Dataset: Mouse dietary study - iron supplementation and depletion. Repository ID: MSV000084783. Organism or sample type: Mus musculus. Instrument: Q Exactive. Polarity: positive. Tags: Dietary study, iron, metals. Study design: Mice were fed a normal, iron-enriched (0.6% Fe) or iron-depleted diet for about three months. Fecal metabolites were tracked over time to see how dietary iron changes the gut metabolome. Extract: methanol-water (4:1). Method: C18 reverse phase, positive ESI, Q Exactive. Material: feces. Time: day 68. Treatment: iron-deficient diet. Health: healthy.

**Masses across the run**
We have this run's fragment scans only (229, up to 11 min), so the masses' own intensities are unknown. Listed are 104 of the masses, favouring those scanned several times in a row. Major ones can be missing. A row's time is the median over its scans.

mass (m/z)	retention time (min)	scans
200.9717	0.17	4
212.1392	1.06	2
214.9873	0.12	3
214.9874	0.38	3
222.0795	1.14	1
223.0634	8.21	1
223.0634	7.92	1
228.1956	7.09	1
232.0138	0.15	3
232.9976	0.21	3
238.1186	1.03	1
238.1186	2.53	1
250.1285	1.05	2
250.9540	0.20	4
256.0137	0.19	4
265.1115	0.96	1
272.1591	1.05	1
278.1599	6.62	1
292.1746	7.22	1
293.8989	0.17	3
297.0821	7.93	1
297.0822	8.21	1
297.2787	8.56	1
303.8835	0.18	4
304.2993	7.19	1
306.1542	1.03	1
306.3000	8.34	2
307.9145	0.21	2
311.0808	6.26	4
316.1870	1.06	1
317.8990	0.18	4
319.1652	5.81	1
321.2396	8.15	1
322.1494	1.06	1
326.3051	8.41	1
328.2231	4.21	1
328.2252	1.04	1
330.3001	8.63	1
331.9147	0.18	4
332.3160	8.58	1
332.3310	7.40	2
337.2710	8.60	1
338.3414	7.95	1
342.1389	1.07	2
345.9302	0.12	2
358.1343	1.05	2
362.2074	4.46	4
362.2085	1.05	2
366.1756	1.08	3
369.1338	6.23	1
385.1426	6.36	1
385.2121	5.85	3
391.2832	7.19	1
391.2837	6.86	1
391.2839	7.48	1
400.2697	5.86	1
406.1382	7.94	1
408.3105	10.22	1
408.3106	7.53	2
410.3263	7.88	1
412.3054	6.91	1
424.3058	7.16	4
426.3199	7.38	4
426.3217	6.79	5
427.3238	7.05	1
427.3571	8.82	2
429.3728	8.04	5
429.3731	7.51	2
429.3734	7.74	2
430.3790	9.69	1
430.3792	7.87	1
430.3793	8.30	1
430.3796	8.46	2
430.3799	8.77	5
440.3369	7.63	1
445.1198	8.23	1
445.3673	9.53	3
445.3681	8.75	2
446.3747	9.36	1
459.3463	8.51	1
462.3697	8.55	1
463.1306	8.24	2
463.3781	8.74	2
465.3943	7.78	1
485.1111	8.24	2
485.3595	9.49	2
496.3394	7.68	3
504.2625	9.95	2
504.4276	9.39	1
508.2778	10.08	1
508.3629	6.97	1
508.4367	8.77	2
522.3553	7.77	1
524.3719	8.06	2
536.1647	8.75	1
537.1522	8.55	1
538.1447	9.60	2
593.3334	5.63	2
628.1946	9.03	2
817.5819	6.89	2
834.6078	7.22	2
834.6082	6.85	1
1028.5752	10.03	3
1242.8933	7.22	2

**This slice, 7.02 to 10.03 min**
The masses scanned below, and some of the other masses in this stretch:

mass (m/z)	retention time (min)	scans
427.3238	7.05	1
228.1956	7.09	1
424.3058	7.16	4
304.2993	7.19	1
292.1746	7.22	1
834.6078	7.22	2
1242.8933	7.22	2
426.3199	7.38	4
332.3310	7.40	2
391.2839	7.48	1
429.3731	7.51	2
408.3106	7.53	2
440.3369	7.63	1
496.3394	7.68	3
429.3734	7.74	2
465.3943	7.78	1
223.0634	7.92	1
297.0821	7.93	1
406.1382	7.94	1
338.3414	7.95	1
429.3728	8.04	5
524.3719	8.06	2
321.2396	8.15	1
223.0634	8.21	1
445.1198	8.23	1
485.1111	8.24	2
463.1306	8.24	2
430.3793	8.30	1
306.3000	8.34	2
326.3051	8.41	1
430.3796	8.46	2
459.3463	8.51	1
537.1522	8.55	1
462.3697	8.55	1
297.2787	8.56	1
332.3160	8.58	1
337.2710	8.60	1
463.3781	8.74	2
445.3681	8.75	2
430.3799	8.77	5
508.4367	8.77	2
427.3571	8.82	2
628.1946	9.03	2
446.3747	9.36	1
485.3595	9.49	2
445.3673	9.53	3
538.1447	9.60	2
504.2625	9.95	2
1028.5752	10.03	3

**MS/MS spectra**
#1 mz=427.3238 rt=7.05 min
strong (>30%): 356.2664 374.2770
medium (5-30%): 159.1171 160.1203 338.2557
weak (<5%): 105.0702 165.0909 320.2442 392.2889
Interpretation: Composition C24H44NO5+; not identified further. What was isolated is the M+1 isotope of that ion.

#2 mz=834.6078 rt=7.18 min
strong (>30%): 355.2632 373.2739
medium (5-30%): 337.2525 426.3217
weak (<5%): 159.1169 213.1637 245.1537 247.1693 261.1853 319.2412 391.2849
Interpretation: Tentatively Muricholic acid, CC(CCC(=O)O)C1CCC2C3C(O)C(O)C4CC(O)CCC4(C)C3CCC12C (C24H40O5, [2M+NH4]+). Another ion of the same compound would help confirm this. Confidence 0.67.
Assigned peaks:
  247.1693 C16H23O2+
  337.2525 C24H33O+
  355.2632 C24H35O2+
  373.2739 C24H37O3+
  391.2849 C24H39O4+
  426.3217 C24H44NO5+

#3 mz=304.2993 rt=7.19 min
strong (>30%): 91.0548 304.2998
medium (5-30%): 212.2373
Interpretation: [M]+ of C21H38N: Benzododecinium, CCCCCCCCCCCC[N+](C)(C)Cc1ccccc1, or an isomer much like it. Confidence 0.97. Class: Benzene and substituted derivatives.
Assigned peaks:
  91.0548 C7H7+
  212.2373 C14H30N+ loss of C7H8
  304.2998 C21H38N+ precursor

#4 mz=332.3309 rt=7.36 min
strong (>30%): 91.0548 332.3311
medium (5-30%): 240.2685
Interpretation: [M]+ of C23H42N: Benzyl-dimethyl-tetradecylammonium, CCCCCCCCCCCCCC[N+](C)(C)Cc1ccccc1, or an isomer much like it. Confidence 0.97.
Assigned peaks:
  91.0548 C7H7+
  240.2685 C16H34N+ loss of C7H8
  332.3311 C23H42N+ precursor

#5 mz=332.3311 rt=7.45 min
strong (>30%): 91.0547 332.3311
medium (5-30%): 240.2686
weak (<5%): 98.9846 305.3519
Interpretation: [M]+ of C23H42N; a weak lead is Benzyl-dimethyl-tetradecylammonium, CCCCCCCCCCCCCC[N+](C)(C)Cc1ccccc1 or something close to it. Confidence 0.58. Class: Benzene and substituted derivatives.
Assigned peaks:
  91.0547 C7H7+
  240.2686 C16H34N+ loss of C7H8
  332.3311 C23H42N+ precursor

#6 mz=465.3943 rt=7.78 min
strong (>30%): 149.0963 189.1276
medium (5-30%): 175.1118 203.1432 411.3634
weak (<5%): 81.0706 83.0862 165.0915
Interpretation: C29H53O4+; most likely C29H52O4 as [M+H]+. No structure assigned. Confidence 0.77.
Assigned peaks:
  149.0963 C10H13O+
  165.0915 C10H13O2+
  175.1118 C12H15O+
  189.1276 C13H17O+
  203.1432 C14H19O+
  411.3634 C29H47O+ loss of 3 H2O

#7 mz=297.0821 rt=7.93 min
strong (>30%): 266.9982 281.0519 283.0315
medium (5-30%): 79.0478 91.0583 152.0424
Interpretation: Reads as iron adduct ion (FeC10H25O4S+). Confidence 0.68.

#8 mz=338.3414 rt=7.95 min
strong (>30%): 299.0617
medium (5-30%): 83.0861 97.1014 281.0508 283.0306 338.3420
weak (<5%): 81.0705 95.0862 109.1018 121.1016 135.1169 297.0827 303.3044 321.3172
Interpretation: Low-mass fragments fit 97.1014 C7H13+, 83.0861 C6H11+. No confident formula. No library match.

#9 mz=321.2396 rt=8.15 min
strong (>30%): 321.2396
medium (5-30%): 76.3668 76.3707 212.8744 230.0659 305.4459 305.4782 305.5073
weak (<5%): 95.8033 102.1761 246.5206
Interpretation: Composition C18H34NaO3+; not identified further. Another ion of the same compound would help confirm this.

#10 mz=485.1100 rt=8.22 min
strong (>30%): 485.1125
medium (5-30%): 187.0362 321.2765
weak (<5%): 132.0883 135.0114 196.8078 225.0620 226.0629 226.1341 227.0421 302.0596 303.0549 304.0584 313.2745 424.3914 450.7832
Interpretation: Ion formula probably C23H21F3N2NaO3S+. Another ion of the same compound would help confirm this. Confidence 0.89.
Assigned peaks:
  135.0114 C4H7O3S+
  226.0629 C15H9NNa+
  485.1125 C23H21F3N2NaO3S+ precursor

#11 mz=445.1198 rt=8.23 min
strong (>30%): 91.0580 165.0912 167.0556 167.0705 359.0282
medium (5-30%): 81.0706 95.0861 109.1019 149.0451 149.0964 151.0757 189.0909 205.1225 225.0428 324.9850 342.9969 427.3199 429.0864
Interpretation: Likely siloxane background ion. Confidence 0.63.

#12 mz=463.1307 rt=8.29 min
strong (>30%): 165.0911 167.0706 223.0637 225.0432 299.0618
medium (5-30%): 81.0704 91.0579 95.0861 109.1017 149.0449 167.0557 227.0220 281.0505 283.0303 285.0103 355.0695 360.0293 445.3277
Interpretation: Low-mass fragments fit 149.0449 C5H9O5+, 109.1017 C8H13+, 95.0861 C7H11+, 81.0704 C6H9+. No confident formula. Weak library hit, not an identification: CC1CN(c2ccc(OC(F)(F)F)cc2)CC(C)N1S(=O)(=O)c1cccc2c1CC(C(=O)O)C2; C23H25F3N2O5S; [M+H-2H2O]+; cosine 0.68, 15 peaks.

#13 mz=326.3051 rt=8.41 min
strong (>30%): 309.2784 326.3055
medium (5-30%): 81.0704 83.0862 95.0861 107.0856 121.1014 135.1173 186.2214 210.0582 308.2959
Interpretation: Tentatively the lipid NAE 18:1 (C20H39NO2, [M+H]+). Confidence 0.50.
Assigned peaks:
  81.0704 C6H9+
  83.0862 C6H11+
  95.0861 C7H11+
  107.0856 C8H11+
  121.1014 C9H13+
  135.1173 C10H15+
  186.2214 C12H28N+ loss of C8H12O2
  308.2959 C20H38NO+ loss of H2O
  309.2784 C20H37O2+ loss of NH3
  326.3055 C20H40NO2+ precursor

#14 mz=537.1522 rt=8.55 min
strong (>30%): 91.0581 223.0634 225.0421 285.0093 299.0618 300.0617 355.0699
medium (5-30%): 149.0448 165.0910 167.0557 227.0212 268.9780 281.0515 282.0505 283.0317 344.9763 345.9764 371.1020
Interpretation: Low-mass fragments fit 149.0448 C5H9O5+. No confident formula. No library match.

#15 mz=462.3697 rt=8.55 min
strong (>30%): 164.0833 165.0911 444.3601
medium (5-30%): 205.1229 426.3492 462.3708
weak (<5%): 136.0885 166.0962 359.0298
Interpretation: Mass differences fit H2O to 444.3601, 2 H2O to 426.3492. Tentative formulas, best first: C25H53NO4P+, score 0.83; C27H48N3O3+, score 0.13. If right, neutral C25H52NO4P, [M+H]+. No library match.

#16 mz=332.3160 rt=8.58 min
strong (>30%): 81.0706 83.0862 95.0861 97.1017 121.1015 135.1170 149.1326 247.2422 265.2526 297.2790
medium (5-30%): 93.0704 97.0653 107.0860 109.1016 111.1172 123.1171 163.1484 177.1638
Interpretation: C19H42NO3+; most likely C19H38O3 as [M+NH4]+. No structure assigned. Confidence 0.98.
Assigned peaks:
  81.0706 C6H9+
  83.0862 C6H11+
  93.0704 C7H9+
  95.0861 C7H11+
  97.0653 C6H9O+
  97.1017 C7H13+
  107.0860 C8H11+
  109.1016 C8H13+
  111.1172 C8H15+
  121.1015 C9H13+
  123.1171 C9H15+
  135.1170 C10H15+
  149.1326 C11H17+
  163.1484 C12H19+
  177.1638 C13H21+
  247.2422 C18H31+
  265.2526 C18H33O+
  297.2790 C19H37O2+ loss of H2O + NH3
Chance of each structure for C19H38O3 [M+NH4]+:
  14% Methyl 12-hydroxyoctadecanoate, CCCCCCC(O)CCCCCCCCCCC(=O)OC
  10% methyl 10-hydroxyoctadecanoate, CCCCCCCCC(O)CCCCCCCCC(=O)OC
  8% methyl (9R)-9-hydroxyoctadecanoate, CCCCCCCCCC(O)CCCCCCCC(=O)OC
  7% methyl 11-hydroxyoctadecanoate, CCCCCCCC(O)CCCCCCCCCC(=O)OC
  3% methyl 13-hydroxyoctadecanoate, CCCCCC(O)CCCCCCCCCCCC(=O)OC
  58% something else

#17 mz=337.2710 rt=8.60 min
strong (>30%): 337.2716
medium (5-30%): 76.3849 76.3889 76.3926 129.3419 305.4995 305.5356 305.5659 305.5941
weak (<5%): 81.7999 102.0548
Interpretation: Appears at about the same time as scan 16, and the two masses fit one molecule, C19H38O3, as [M+NH4]+ there and [M+Na]+ here. That would make the ion C19H38NaO3+.

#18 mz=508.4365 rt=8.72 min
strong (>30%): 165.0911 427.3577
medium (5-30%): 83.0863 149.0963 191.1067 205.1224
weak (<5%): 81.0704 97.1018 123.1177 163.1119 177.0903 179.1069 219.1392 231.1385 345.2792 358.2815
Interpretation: C31H58NO4+; most likely C31H54O4 as [M+NH4]+. No structure assigned. Confidence 0.85.
Assigned peaks:
  81.0704 C6H9+
  83.0863 C6H11+
  149.0963 C10H13O+
  165.0911 C10H13O2+
  191.1067 C12H15O2+
  205.1224 C13H17O2+
  427.3577 C29H47O2+

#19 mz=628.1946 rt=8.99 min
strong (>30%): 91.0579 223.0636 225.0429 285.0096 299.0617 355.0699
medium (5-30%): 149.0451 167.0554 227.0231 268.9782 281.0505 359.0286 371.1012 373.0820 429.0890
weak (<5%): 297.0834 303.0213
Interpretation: Likely siloxane background ion. Confidence 0.95.

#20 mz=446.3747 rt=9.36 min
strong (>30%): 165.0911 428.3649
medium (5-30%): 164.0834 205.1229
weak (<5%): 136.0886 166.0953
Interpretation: Mass differences fit H2O to 428.3649. Tentative formulas, best first: C27H48N3O2+, score 0.79. If right, neutral C27H47N3O2, [M+H]+. Assuming C27H48N3O2+: fragments: 428.3649 C27H46N3O+, 205.1229 C13H17O2+, 165.0911 C10H13O2+. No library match.

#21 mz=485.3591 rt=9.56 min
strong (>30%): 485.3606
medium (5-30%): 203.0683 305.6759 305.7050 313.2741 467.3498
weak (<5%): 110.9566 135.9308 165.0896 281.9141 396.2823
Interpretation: C29H50NaO4+; most likely C29H50O4 as [M+Na]+. No structure assigned. A better scan would help confirm this. Confidence 0.87.
Assigned peaks:
  165.0896 C8H14NaO2+
  203.0683 C10H12NaO3+
  313.2741 C19H37O3+ loss of C10H13NaO
  467.3498 C29H48NaO3+ loss of H2O
  485.3606 C29H50NaO4+ precursor
Chance of each structure for C29H50O4 [M+Na]+:
  10% CC1=C(CCC(C)(O)CCCC(C)CCCC(C)CCCC(C)C)C(=O)C2(C)OC2(C)C1=O
  6% CC1=C(C)C(=O)C2(CCC(C)(O)CCCC(C)CCCC(C)CCCC(C)C)OC2(C)C1=O
  5% CC1=C(C)C(=O)C(CCC(C)(O)CCCC(C)CCCC(C)CCCC(C)CO)=C(C)C1=O
  3% CC1=C(C)C2(O)OC(C)(CCCC(C)CCCC(C)CCCC(C)CO)CCC2=C(C)C1=O (in silico)
  76% something else

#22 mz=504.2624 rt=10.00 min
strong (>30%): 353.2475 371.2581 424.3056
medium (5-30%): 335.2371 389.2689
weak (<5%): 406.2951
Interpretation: Ion formula probably C24H42NO8S+.

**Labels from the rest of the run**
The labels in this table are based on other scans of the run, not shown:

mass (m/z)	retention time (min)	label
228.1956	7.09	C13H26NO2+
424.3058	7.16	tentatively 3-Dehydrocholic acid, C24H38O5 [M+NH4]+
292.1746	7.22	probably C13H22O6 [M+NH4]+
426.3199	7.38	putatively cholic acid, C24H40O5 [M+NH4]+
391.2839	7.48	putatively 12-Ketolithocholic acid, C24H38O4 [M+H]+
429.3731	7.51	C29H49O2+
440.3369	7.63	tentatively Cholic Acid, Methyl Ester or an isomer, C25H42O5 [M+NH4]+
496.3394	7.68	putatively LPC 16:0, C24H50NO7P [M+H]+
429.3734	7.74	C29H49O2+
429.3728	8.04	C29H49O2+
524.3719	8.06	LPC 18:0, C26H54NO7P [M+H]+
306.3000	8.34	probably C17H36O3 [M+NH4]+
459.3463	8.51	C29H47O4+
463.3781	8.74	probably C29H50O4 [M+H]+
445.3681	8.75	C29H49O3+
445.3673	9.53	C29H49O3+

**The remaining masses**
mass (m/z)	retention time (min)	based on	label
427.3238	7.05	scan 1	perhaps an isotope peak of C24H44NO5+
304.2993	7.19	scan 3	Benzododecinium or an isomer, C21H38N [M]+, usually a lab contaminant
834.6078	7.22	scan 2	tentatively Muricholic acid, C24H40O5 [2M+NH4]+
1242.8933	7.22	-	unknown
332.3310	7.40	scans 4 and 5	Benzyl-dimethyl-tetradecylammonium or an isomer, C23H42N [M]+, usually a lab contaminant
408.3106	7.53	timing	probably [M+NH4]+ of the molecule that gives 391.2839 (putatively 12-Ketolithocholic acid)
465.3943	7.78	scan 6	probably C29H52O4 [M+H]+
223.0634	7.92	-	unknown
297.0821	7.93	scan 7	probably an iron adduct ion
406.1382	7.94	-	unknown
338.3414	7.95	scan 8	unknown
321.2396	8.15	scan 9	probably C18H34NaO3+
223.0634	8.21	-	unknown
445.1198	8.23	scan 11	probably a siloxane background ion
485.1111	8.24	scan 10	tentatively C23H21F3N2NaO3S+
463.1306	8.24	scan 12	unknown
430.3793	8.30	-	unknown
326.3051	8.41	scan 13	tentatively NAE 18:1, C20H39NO2 [M+H]+
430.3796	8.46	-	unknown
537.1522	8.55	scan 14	unknown
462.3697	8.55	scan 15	unknown
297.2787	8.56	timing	probably [M+H-H2O]+ of the molecule that gives 332.3160 (C19H38O3)
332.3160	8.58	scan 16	probably C19H38O3 [M+NH4]+
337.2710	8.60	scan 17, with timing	probably [M+Na]+ of the molecule that gives 332.3160 (C19H38O3)
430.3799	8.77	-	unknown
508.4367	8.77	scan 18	probably C31H54O4 [M+NH4]+
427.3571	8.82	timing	probably [M+H-2H2O]+ of the molecule that gives 463.3781 (C29H50O4)
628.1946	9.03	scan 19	probably a siloxane background ion
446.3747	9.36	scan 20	unknown
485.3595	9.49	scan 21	probably C29H50O4 [M+Na]+
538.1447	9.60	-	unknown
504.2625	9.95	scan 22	tentatively C24H42NO8S+
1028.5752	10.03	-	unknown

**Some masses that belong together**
- At 7.48 min, 2 masses probably come from one molecule, putatively 12-Ketolithocholic acid (C24H38O4): 391.2839 [M+H]+ and 408.3106 [M+NH4]+.
- At 8.58 min, 3 masses probably come from one molecule, C19H38O3: 332.3160 [M+NH4]+, 337.2710 [M+Na]+ and 297.2787 [M+H-H2O]+.
- At 8.74 min, 2 masses probably come from one molecule, C29H50O4: 463.3781 [M+H]+ and 427.3571 [M+H-2H2O]+.